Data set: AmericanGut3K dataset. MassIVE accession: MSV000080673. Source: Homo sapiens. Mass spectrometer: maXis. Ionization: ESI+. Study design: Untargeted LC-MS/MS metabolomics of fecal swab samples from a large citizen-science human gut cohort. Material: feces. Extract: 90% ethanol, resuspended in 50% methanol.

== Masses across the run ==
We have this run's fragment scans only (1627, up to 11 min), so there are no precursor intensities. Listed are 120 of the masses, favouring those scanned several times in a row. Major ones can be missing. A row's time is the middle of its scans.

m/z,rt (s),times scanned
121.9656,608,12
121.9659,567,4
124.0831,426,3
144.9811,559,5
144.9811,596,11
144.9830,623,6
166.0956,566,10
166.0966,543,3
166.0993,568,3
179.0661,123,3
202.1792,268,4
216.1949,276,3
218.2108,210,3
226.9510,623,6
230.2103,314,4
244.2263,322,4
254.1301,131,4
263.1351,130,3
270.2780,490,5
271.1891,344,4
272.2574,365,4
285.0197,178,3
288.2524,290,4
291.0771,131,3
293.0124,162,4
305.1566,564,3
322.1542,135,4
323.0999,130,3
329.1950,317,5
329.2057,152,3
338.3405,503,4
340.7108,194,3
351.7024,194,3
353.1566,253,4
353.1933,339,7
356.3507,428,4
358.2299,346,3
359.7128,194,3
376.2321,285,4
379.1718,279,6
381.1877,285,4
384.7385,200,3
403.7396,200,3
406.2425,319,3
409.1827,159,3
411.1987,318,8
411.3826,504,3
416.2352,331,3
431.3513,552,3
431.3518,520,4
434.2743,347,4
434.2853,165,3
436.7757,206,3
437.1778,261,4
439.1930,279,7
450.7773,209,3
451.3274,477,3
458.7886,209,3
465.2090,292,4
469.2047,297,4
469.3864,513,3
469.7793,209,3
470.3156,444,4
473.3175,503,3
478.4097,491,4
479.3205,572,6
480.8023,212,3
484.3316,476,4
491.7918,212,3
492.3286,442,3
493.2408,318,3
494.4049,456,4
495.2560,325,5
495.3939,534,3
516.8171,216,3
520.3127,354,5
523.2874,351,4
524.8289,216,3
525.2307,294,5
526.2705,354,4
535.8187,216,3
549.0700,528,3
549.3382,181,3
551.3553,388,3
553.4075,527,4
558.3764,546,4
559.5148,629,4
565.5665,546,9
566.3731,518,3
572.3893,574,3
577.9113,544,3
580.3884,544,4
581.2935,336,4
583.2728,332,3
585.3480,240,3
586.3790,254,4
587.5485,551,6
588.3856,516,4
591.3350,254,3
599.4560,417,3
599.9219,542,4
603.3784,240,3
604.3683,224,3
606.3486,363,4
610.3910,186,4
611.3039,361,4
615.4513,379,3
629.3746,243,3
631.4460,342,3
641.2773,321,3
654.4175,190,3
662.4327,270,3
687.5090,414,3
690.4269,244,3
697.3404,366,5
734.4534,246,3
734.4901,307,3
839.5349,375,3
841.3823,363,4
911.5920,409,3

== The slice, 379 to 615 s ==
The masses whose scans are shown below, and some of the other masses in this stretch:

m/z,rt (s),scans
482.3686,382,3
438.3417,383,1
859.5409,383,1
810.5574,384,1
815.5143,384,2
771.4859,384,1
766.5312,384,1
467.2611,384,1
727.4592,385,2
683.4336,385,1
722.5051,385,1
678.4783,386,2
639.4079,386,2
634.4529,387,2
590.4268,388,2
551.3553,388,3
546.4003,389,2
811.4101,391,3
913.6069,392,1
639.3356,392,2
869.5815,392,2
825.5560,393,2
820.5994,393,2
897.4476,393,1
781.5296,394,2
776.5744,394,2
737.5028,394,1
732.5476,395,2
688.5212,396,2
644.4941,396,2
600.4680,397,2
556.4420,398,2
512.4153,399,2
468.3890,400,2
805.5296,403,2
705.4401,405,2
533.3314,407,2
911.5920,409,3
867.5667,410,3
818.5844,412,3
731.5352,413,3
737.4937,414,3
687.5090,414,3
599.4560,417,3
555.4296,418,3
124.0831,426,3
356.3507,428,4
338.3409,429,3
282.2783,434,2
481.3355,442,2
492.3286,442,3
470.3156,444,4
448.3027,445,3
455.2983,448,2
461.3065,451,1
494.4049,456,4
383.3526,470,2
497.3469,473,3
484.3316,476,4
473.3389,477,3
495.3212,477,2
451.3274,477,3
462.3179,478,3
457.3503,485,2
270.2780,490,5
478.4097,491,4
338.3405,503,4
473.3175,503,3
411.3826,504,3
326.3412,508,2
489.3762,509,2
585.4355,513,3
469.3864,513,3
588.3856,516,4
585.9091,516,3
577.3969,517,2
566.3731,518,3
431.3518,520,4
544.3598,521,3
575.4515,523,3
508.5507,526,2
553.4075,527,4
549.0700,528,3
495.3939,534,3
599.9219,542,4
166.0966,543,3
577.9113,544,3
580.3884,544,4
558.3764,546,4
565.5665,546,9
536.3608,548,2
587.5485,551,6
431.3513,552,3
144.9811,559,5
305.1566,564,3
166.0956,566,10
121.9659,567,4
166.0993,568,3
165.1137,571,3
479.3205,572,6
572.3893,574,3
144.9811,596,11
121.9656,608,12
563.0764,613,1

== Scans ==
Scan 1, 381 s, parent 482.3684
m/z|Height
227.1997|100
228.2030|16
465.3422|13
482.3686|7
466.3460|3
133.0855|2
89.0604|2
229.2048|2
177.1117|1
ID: [M+NH4]+ of C24H48O8; probably CCCCCCCCCCCC(=O)OCCOCCOCCOCCOCCOCCO or a near isomer. (p = 0.77). Class: Fatty Acyls.
Assigned peaks:
227.1997 C14H27O2+
465.3422 C24H49O8+ loss of NH3
482.3686 precursor

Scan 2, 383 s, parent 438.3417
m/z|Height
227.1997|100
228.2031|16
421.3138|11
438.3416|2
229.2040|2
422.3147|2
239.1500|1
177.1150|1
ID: [M+NH4]+ of C22H44O7; probably CCCCCCCCCCCC(=O)OCCOCCOCCOCCOCCO or a near isomer. (p = 0.75).
Assigned peaks:
227.1997 C14H27O2+
421.3138 C22H45O7+ loss of NH3
438.3416 precursor

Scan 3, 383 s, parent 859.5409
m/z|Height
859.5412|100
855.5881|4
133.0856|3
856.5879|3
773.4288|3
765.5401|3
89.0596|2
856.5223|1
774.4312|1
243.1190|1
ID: Tentative composition C43H80NaO15+. This ion alone may not settle the call.

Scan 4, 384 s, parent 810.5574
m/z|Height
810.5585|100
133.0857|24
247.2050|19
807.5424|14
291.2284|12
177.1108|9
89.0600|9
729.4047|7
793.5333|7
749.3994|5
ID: Ion C41H80NO14+, likely [M+NH4]+ of C41H76O14; structure open. (p = 0.74).
Assigned peaks:
89.0600 C4H9O2+
247.2050 C17H27O+
793.5333 C41H77O14+ loss of NH3
810.5585 precursor
Ranked candidates for C41H76O14 [M+NH4]+:
CCCCCCCCCc1ccc(OCCOCCOCCOCCOCCOCCOCCOCCOCCOCCOCCOCCOCCO)cc1 47%
none of these 53%

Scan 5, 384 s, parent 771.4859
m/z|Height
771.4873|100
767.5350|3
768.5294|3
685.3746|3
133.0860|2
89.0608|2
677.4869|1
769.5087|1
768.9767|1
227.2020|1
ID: Tentative composition C39H72NaO13+. This scan alone may not settle the call.

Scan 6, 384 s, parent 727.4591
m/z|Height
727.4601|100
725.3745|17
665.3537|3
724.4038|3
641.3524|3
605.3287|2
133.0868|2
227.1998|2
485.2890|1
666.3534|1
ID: Composition C37H68NaO12+; not identified further. This ion alone may not settle the call.

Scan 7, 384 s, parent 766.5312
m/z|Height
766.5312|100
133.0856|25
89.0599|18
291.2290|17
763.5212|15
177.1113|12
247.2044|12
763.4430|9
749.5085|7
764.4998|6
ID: Composition C39H76NO13+; not identified further. This scan alone may not settle the call.

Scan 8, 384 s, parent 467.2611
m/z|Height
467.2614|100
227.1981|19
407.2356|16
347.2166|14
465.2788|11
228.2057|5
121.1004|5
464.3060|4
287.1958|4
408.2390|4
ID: Tentative composition C23H40NaO8+. This scan alone may not settle the call.

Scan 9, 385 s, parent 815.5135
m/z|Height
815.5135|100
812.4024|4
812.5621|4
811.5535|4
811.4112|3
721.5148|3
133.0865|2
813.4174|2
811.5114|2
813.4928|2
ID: Appears at about the same time as scan 4, and together they fit one molecule, C41H76O14, as [M+NH4]+ there and [M+Na]+ here. The ion is then C41H76NaO14+.

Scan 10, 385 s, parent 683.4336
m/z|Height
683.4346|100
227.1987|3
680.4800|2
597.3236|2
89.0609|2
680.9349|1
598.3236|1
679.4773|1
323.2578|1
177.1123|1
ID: Tentative composition C35H64NaO11+. This ion alone may not settle the call.

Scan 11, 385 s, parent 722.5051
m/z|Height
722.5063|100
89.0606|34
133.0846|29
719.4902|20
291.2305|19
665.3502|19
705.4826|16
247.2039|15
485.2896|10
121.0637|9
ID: Composition C37H72NO12+; not identified further.

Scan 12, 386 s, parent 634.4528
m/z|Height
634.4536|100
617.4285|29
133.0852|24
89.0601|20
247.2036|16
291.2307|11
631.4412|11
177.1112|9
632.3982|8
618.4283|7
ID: Tentatively Nonoxynol-9, CCCCCCCCCc1ccc(OCCOCCOCCOCCOCCOCCOCCOCCOCCO)cc1 (C33H60O10, [M+NH4]+). (p = 0.65).
Assigned peaks:
89.0601 C4H9O2+
247.2036 C17H27O+
291.2307 C19H31O2+
617.4285 C33H61O10+ loss of NH3
634.4536 precursor
Ranked candidates for C33H60O10 [M+NH4]+:
Nonoxynol-9, CCCCCCCCCc1ccc(OCCOCCOCCOCCOCCOCCOCCOCCOCCO)cc1 65%
CCC(C)CC(C)(CC)c1ccc(OCCOCCOCCOCCOCCOCCOCCOCCOCCO)cc1 5%
CCC(C)CCC(CC)c1ccc(OCCOCCOCCOCCOCCOCCOCCOCCOCCO)cc1 5%
CCCCCCC(C)(C)c1ccc(OCCOCCOCCOCCOCCOCCOCCOCCOCCO)cc1 3%
none of these 22%

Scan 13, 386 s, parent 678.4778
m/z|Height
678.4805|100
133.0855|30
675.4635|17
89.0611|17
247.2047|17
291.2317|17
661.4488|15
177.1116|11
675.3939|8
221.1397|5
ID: [M+NH4]+ of C35H64O11; a weak lead is CCCCCCCCCc1ccc(OCCOCCOCCOCCOCCOCCOCCOCCOCCOCCO)cc1 or something close to it. (p = 0.50).
Assigned peaks:
221.1397 C13H19NO2+•
247.2047 C17H27O+
291.2317 C19H31O2+
661.4488 C35H65O11+ loss of NH3
678.4805 precursor
Ranked candidates for C35H64O11 [M+NH4]+:
CCCCCCCCCc1ccc(OCCOCCOCCOCCOCCOCCOCCOCCOCCOCCO)cc1 26%
CCCCCCC(C)(C)c1ccc(OCCOCCOCCOCCOCCOCCOCCOCCOCCOCCO)cc1 19%
none of these 55%

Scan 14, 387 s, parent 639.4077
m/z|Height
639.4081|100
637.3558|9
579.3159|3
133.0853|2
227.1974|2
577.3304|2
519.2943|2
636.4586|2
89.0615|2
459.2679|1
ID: Comes out with scan 12, and together they fit one molecule, C33H60O10, as [M+NH4]+ there and [M+Na]+ here. That would make the ion C33H60NaO10+.

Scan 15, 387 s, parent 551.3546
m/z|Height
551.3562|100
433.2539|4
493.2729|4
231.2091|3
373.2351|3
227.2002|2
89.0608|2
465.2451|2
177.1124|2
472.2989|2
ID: Ion C29H52NaO8+, likely [M+Na]+ of C29H52O8; structure open. This ion alone may not settle the call. (p = 0.88).
Assigned peaks:
227.2002 C14H27O2+
373.2351 C21H34NaO4+
433.2539 C23H38NaO6+
465.2451 C23H38NaO8+ loss of C6H14
551.3562 precursor

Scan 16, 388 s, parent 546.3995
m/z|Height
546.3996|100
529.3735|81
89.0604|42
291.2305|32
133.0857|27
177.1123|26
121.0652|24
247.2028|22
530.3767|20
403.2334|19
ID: Elutes with scan 15, and the two masses fit one molecule, C29H52O8, as [M+Na]+ there and [M+NH4]+ here. That would make the ion C29H56NO8+.
Assigned peaks:
121.0652 C8H9O+
291.2305 C19H31O2+
403.2334 C20H35O8+
529.3735 C29H53O8+ loss of NH3
546.3996 precursor
Ranked candidates for C29H52O8 [M+NH4]+:
CCCCCCC(C)(C)c1ccc(OCCOCCOCCOCCOCCOCCOCCO)cc1 21%
CCCCCCCCCc1ccc(OCCOCCOCCOCCOCCOCCOCCO)cc1 12%
none of these 67%

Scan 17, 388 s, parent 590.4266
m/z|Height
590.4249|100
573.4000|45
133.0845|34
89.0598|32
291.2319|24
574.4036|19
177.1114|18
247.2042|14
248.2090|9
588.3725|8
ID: Ion C31H60NO9+, likely [M+NH4]+ of C31H56O9; structure open. (p = 0.76).
Assigned peaks:
247.2042 C17H27O+
291.2319 C19H31O2+
573.4000 C31H57O9+ loss of NH3
590.4249 precursor
Ranked candidates for C31H56O9 [M+NH4]+:
CCCCCCC(C)(C)c1ccc(OCCOCCOCCOCCOCCOCCOCCOCCO)cc1 19%
CCCCCCCCCc1ccc(OCCOCCOCCOCCOCCOCCOCCOCCO)cc1 18%
none of these 63%

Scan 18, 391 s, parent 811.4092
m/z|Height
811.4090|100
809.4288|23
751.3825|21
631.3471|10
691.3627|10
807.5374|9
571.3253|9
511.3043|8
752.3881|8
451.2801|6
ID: Tentative composition C39H64NaO16+. This scan alone may not settle the call. (p = 0.81).
Assigned peaks:
451.2801 C27H40NaO4+
511.3043 C29H44NaO6+
571.3253 C31H48NaO8+
631.3471 C33H52NaO10+
691.3627 C35H56NaO12+
751.3825 C37H60NaO14+ loss of C2H4O2
811.4090 precursor

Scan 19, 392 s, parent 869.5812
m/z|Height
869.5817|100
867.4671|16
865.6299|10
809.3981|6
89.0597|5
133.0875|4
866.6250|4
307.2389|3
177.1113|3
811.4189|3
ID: Tentative composition C42H86NaO16+. This ion alone may not settle the call.

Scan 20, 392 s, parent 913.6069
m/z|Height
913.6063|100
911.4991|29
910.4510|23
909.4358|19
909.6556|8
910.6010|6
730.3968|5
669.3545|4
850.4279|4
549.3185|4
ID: Tentative composition C44H90NaO17+. This ion alone may not settle the call.

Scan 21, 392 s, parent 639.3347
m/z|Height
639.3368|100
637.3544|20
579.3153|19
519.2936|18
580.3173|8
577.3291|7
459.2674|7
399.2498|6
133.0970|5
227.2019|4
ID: Tentative composition C31H52NaO12+. This scan alone may not settle the call. (p = 0.79).
Assigned peaks:
399.2498 C23H36NaO4+
639.3368 precursor

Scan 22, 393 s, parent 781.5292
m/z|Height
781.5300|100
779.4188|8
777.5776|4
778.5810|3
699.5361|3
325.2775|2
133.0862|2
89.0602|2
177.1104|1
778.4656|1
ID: Tentative composition C38H78NaO14+. This ion alone may not settle the call.

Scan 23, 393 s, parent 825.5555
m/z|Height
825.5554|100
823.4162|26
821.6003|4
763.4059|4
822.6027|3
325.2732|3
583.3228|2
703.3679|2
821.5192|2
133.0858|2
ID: Tentative composition C40H82NaO15+. This ion alone may not settle the call.

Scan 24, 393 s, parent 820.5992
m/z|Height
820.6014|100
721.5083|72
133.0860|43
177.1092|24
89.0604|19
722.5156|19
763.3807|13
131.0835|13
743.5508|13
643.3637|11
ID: Tentative composition C40H86NO15+. (p = 0.55).
Assigned peaks:
89.0604 C4H9O2+
721.5083 C38H73O12+
743.5508 C38H79O13+ loss of C2H7NO2
820.6014 precursor

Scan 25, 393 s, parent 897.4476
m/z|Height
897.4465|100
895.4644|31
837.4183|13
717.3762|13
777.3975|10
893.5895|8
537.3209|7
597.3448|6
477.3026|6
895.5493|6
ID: Tentative composition C43H70NaO18+. This scan alone may not settle the call.

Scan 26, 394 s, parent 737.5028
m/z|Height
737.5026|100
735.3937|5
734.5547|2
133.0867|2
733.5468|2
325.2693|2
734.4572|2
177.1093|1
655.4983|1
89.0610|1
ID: Tentative composition C36H74NaO13+.

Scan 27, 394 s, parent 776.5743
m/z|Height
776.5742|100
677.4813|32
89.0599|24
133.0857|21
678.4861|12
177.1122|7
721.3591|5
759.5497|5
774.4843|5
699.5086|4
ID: [M+NH4]+ of C38H78O14; a weak lead is CCCCCCCCCCCCOCCOCCOCCOCCOCCOCCOCCOCCOCCOCCOCCOCCOCCO or something close to it. This scan alone may not settle the call. (p = 0.65).
Assigned peaks:
89.0599 C4H9O2+
677.4813 C36H69O11+
759.5497 C38H79O14+ loss of NH3
776.5742 precursor

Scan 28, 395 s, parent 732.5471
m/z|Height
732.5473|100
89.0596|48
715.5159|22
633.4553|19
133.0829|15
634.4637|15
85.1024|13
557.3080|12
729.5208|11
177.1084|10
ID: Ion C36H78NO13+, likely [M+NH4]+ of C36H74O13; structure open.

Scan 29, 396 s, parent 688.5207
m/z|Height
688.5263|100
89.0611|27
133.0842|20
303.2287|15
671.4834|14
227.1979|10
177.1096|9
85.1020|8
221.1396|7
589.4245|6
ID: Low-mass fragments fit 85.1020 C6H13+. Formula: undetermined. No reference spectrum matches.

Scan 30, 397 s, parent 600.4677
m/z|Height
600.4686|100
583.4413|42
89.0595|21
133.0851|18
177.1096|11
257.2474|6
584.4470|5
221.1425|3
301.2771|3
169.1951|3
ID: [M+NH4]+ of C30H62O10; probably Polidocanol, CCCCCCCCCCCCOCCOCCOCCOCCOCCOCCOCCOCCOCCO or a near isomer. (p = 0.77).
Assigned peaks:
89.0595 C4H9O2+
169.1951 C12H25+
257.2474 C16H33O2+
583.4413 C30H63O10+ loss of NH3
600.4686 precursor

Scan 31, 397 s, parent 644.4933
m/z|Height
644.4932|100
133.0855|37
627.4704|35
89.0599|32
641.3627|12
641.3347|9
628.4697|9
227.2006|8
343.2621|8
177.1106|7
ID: [M+NH4]+ of C32H66O11; probably CCCCCCCCCCCCOCCOCCOCCOCCOCCOCCOCCOCCOCCOCCO or a near isomer. (p = 0.71). Class: Organooxygen compounds.
Assigned peaks:
89.0599 C4H9O2+
227.2006 C14H27O2+
343.2621 C23H35O2+
627.4704 C32H67O11+ loss of NH3
644.4932 precursor

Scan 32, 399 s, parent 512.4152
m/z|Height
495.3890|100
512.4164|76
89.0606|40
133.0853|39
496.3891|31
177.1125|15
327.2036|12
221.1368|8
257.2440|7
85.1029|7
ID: [M+NH4]+ of C26H54O8; a weak lead is Dodecylheptaglycol, CCCCCCCCCCCCOCCOCCOCCOCCOCCOCCOCCO or something close to it. (p = 0.67).
Assigned peaks:
89.0606 C4H9O2+
221.1368 C10H21O5+
495.3890 C26H55O8+ loss of NH3
512.4164 precursor

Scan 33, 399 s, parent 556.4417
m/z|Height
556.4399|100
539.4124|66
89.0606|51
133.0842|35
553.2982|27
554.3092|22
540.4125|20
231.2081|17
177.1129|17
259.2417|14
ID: Composition C28H62NO9+; not identified further. This scan alone may not settle the call.

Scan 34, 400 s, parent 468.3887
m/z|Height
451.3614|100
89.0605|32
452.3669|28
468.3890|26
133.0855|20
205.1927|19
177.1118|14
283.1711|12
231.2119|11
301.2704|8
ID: Ion C24H54NO7+, likely [M+NH4]+ of C24H50O7; structure open. This scan alone may not settle the call. (p = 0.70).
Assigned peaks:
451.3614 C24H51O7+ loss of NH3
468.3890 precursor
Ranked candidates for C24H50O7 [M+NH4]+:
Hexaethylene glycol monododecyl ether, CCCCCCCCCCCCOCCOCCOCCOCCOCCOCCO 27%
none of these 73%

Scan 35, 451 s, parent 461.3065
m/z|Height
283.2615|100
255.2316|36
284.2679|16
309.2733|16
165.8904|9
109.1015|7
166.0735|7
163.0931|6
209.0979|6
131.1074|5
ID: Low-mass fragments fit 131.1074 C7H15O2+, 109.1015 C8H13+. Formula: undetermined. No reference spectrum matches.

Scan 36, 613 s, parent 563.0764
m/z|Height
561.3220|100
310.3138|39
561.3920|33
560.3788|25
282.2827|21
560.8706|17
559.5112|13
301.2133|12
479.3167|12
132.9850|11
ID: Formula: undetermined. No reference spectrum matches.

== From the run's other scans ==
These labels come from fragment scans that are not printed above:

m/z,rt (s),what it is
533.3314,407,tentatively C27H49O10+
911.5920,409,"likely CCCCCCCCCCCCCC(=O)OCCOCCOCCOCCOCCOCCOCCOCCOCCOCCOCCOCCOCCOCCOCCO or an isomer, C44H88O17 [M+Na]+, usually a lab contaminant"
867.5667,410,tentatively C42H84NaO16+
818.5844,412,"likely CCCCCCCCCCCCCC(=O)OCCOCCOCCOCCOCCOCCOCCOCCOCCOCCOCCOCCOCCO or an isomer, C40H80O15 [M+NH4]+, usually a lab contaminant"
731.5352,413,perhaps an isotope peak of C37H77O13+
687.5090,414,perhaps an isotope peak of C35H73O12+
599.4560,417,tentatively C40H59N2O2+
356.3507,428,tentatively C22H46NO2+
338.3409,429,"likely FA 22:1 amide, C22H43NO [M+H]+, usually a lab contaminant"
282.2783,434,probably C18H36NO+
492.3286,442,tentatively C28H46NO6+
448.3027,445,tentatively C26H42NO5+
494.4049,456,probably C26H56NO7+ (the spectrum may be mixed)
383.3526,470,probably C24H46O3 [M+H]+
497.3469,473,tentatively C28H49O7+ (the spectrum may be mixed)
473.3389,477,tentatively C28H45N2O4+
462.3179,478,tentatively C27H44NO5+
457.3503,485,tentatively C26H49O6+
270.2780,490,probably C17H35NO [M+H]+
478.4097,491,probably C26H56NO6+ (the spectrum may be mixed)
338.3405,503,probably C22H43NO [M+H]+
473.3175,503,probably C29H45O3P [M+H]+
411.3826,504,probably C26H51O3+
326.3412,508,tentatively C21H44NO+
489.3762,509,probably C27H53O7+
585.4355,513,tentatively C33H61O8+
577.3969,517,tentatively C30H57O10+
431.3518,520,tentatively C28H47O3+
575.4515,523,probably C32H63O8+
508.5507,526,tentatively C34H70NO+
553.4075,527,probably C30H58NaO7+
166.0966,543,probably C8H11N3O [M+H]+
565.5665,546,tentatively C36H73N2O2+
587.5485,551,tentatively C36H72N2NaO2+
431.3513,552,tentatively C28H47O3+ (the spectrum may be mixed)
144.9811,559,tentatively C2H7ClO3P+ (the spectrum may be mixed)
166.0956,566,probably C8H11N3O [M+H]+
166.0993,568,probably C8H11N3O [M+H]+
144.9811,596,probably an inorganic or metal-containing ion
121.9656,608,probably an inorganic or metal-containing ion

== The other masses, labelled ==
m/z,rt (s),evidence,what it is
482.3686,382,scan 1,"likely CCCCCCCCCCCC(=O)OCCOCCOCCOCCOCCOCCO or an isomer, C24H48O8 [M+NH4]+, usually a lab contaminant"
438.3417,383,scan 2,"likely CCCCCCCCCCCC(=O)OCCOCCOCCOCCOCCO or an isomer, C22H44O7 [M+NH4]+, usually a lab contaminant"
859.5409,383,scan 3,"tentatively C43H80NaO15+, in a PEG-type series, so probably a contaminant"
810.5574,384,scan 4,"probably C41H76O14 [M+NH4]+, in a PEG-type series, so probably a contaminant"
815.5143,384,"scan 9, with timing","probably [M+Na]+ of the molecule that gives 810.5574 (C41H76O14), in a PEG-type series, so probably a contaminant"
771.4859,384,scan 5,"tentatively C39H72NaO13+, in a PEG-type series, so probably a contaminant"
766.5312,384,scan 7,"probably C39H76NO13+, in a PEG-type series, so probably a contaminant"
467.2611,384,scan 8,tentatively C23H40NaO8+
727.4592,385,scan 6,"probably C37H68NaO12+, in a PEG-type series, so probably a contaminant"
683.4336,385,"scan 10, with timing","probably [M+Na]+ of the molecule that gives 678.4783 (C35H64O11), usually a lab contaminant"
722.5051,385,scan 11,"probably C37H72NO12+, in a PEG-type series, so probably a contaminant"
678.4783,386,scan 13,"tentatively CCCCCCCCCc1ccc(OCCOCCOCCOCCOCCOCCOCCOCCOCCOCCO)cc1 or an isomer, C35H64O11 [M+NH4]+, usually a lab contaminant"
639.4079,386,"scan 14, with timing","probably [M+Na]+ of the molecule that gives 634.4529 (tentatively Nonoxynol-9), usually a lab contaminant"
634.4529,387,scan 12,"tentatively Nonoxynol-9, C33H60O10 [M+NH4]+, usually a lab contaminant"
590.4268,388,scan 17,"probably C31H56O9 [M+NH4]+, in a PEG-type series, so probably a contaminant"
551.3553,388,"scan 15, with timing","probably [M+Na]+ of the molecule that gives 546.4003 (C29H52O8), in a PEG-type series, so probably a contaminant"
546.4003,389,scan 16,"probably C29H52O8 [M+NH4]+, in a PEG-type series, so probably a contaminant"
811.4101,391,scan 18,tentatively C39H64NaO16+
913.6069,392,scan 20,"tentatively C44H90NaO17+, in a PEG-type series, so probably a contaminant"
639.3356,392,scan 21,tentatively C31H52NaO12+
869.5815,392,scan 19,"tentatively C42H86NaO16+, in a PEG-type series, so probably a contaminant"
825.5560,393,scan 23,"tentatively C40H82NaO15+, in a PEG-type series, so probably a contaminant"
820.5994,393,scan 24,"tentatively C40H86NO15+, in a PEG-type series, so probably a contaminant"
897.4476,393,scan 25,tentatively C43H70NaO18+
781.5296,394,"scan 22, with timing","probably [M+Na]+ of the molecule that gives 776.5744 (C38H78O14), usually a lab contaminant"
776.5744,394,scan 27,"tentatively CCCCCCCCCCCCOCCOCCOCCOCCOCCOCCOCCOCCOCCOCCOCCOCCOCCO or an isomer, C38H78O14 [M+NH4]+, usually a lab contaminant"
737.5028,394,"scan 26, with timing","probably [M+Na]+ of the molecule that gives 732.5476 (C36H74O13), in a PEG-type series, so probably a contaminant"
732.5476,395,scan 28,"probably C36H74O13 [M+NH4]+, in a PEG-type series, so probably a contaminant"
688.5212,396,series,"probably an ethoxylated polymer, one of a series 44.026 Da apart in neutral mass"
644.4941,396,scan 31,"likely CCCCCCCCCCCCOCCOCCOCCOCCOCCOCCOCCOCCOCCOCCO or an isomer, C32H66O11 [M+NH4]+, usually a lab contaminant"
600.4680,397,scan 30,"likely Polidocanol or an isomer, C30H62O10 [M+NH4]+, usually a lab contaminant"
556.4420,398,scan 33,"probably C28H62NO9+, in a PEG-type series, so probably a contaminant"
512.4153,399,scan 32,"tentatively Dodecylheptaglycol or an isomer, C26H54O8 [M+NH4]+, usually a lab contaminant"
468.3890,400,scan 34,"probably C24H50O7 [M+NH4]+, in a PEG-type series, so probably a contaminant"
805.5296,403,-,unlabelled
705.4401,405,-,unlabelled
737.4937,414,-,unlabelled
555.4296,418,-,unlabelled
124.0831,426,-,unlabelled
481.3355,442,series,"probably an ethoxylated polymer, one of a series 44.026 Da apart in neutral mass"
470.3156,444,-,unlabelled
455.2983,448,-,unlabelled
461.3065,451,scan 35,unlabelled
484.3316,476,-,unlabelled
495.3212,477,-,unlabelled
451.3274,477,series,"probably an ethoxylated polymer, one of a series 44.026 Da apart in neutral mass"
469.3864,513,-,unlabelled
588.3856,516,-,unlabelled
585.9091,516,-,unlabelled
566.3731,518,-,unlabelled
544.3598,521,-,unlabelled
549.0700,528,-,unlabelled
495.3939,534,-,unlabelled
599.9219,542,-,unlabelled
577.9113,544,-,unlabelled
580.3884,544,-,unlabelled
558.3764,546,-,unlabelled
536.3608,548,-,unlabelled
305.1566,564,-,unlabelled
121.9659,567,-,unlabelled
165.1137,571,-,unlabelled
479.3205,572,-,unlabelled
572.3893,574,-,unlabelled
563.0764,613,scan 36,unlabelled

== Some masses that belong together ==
- At 384 s, 2 masses probably come from one molecule, C41H76O14, in a PEG-type series, so probably a contaminant: 810.5574 [M+NH4]+ and 815.5143 [M+Na]+.
- At 386 s, 2 masses probably come from one molecule, tentatively CCCCCCCCCc1ccc(OCCOCCOCCOCCOCCOCCOCCOCCOCCOCCO)cc1 or an isomer (C35H64O11), usually a lab contaminant: 678.4783 [M+NH4]+ and 683.4336 [M+Na]+.
- At 387 s, 2 masses probably come from one molecule, tentatively Nonoxynol-9 (C33H60O10), usually a lab contaminant: 634.4529 [M+NH4]+ and 639.4079 [M+Na]+.
- At 389 s, 2 masses probably come from one molecule, C29H52O8, in a PEG-type series, so probably a contaminant: 546.4003 [M+NH4]+ and 551.3553 [M+Na]+.
- At 394 s, 2 masses probably come from one molecule, tentatively CCCCCCCCCCCCOCCOCCOCCOCCOCCOCCOCCOCCOCCOCCOCCOCCOCCO or an isomer (C38H78O14), usually a lab contaminant: 776.5744 [M+NH4]+ and 781.5296 [M+Na]+.
- At 395 s, 2 masses probably come from one molecule, C36H74O13, in a PEG-type series, so probably a contaminant: 732.5476 [M+NH4]+ and 737.5028 [M+Na]+.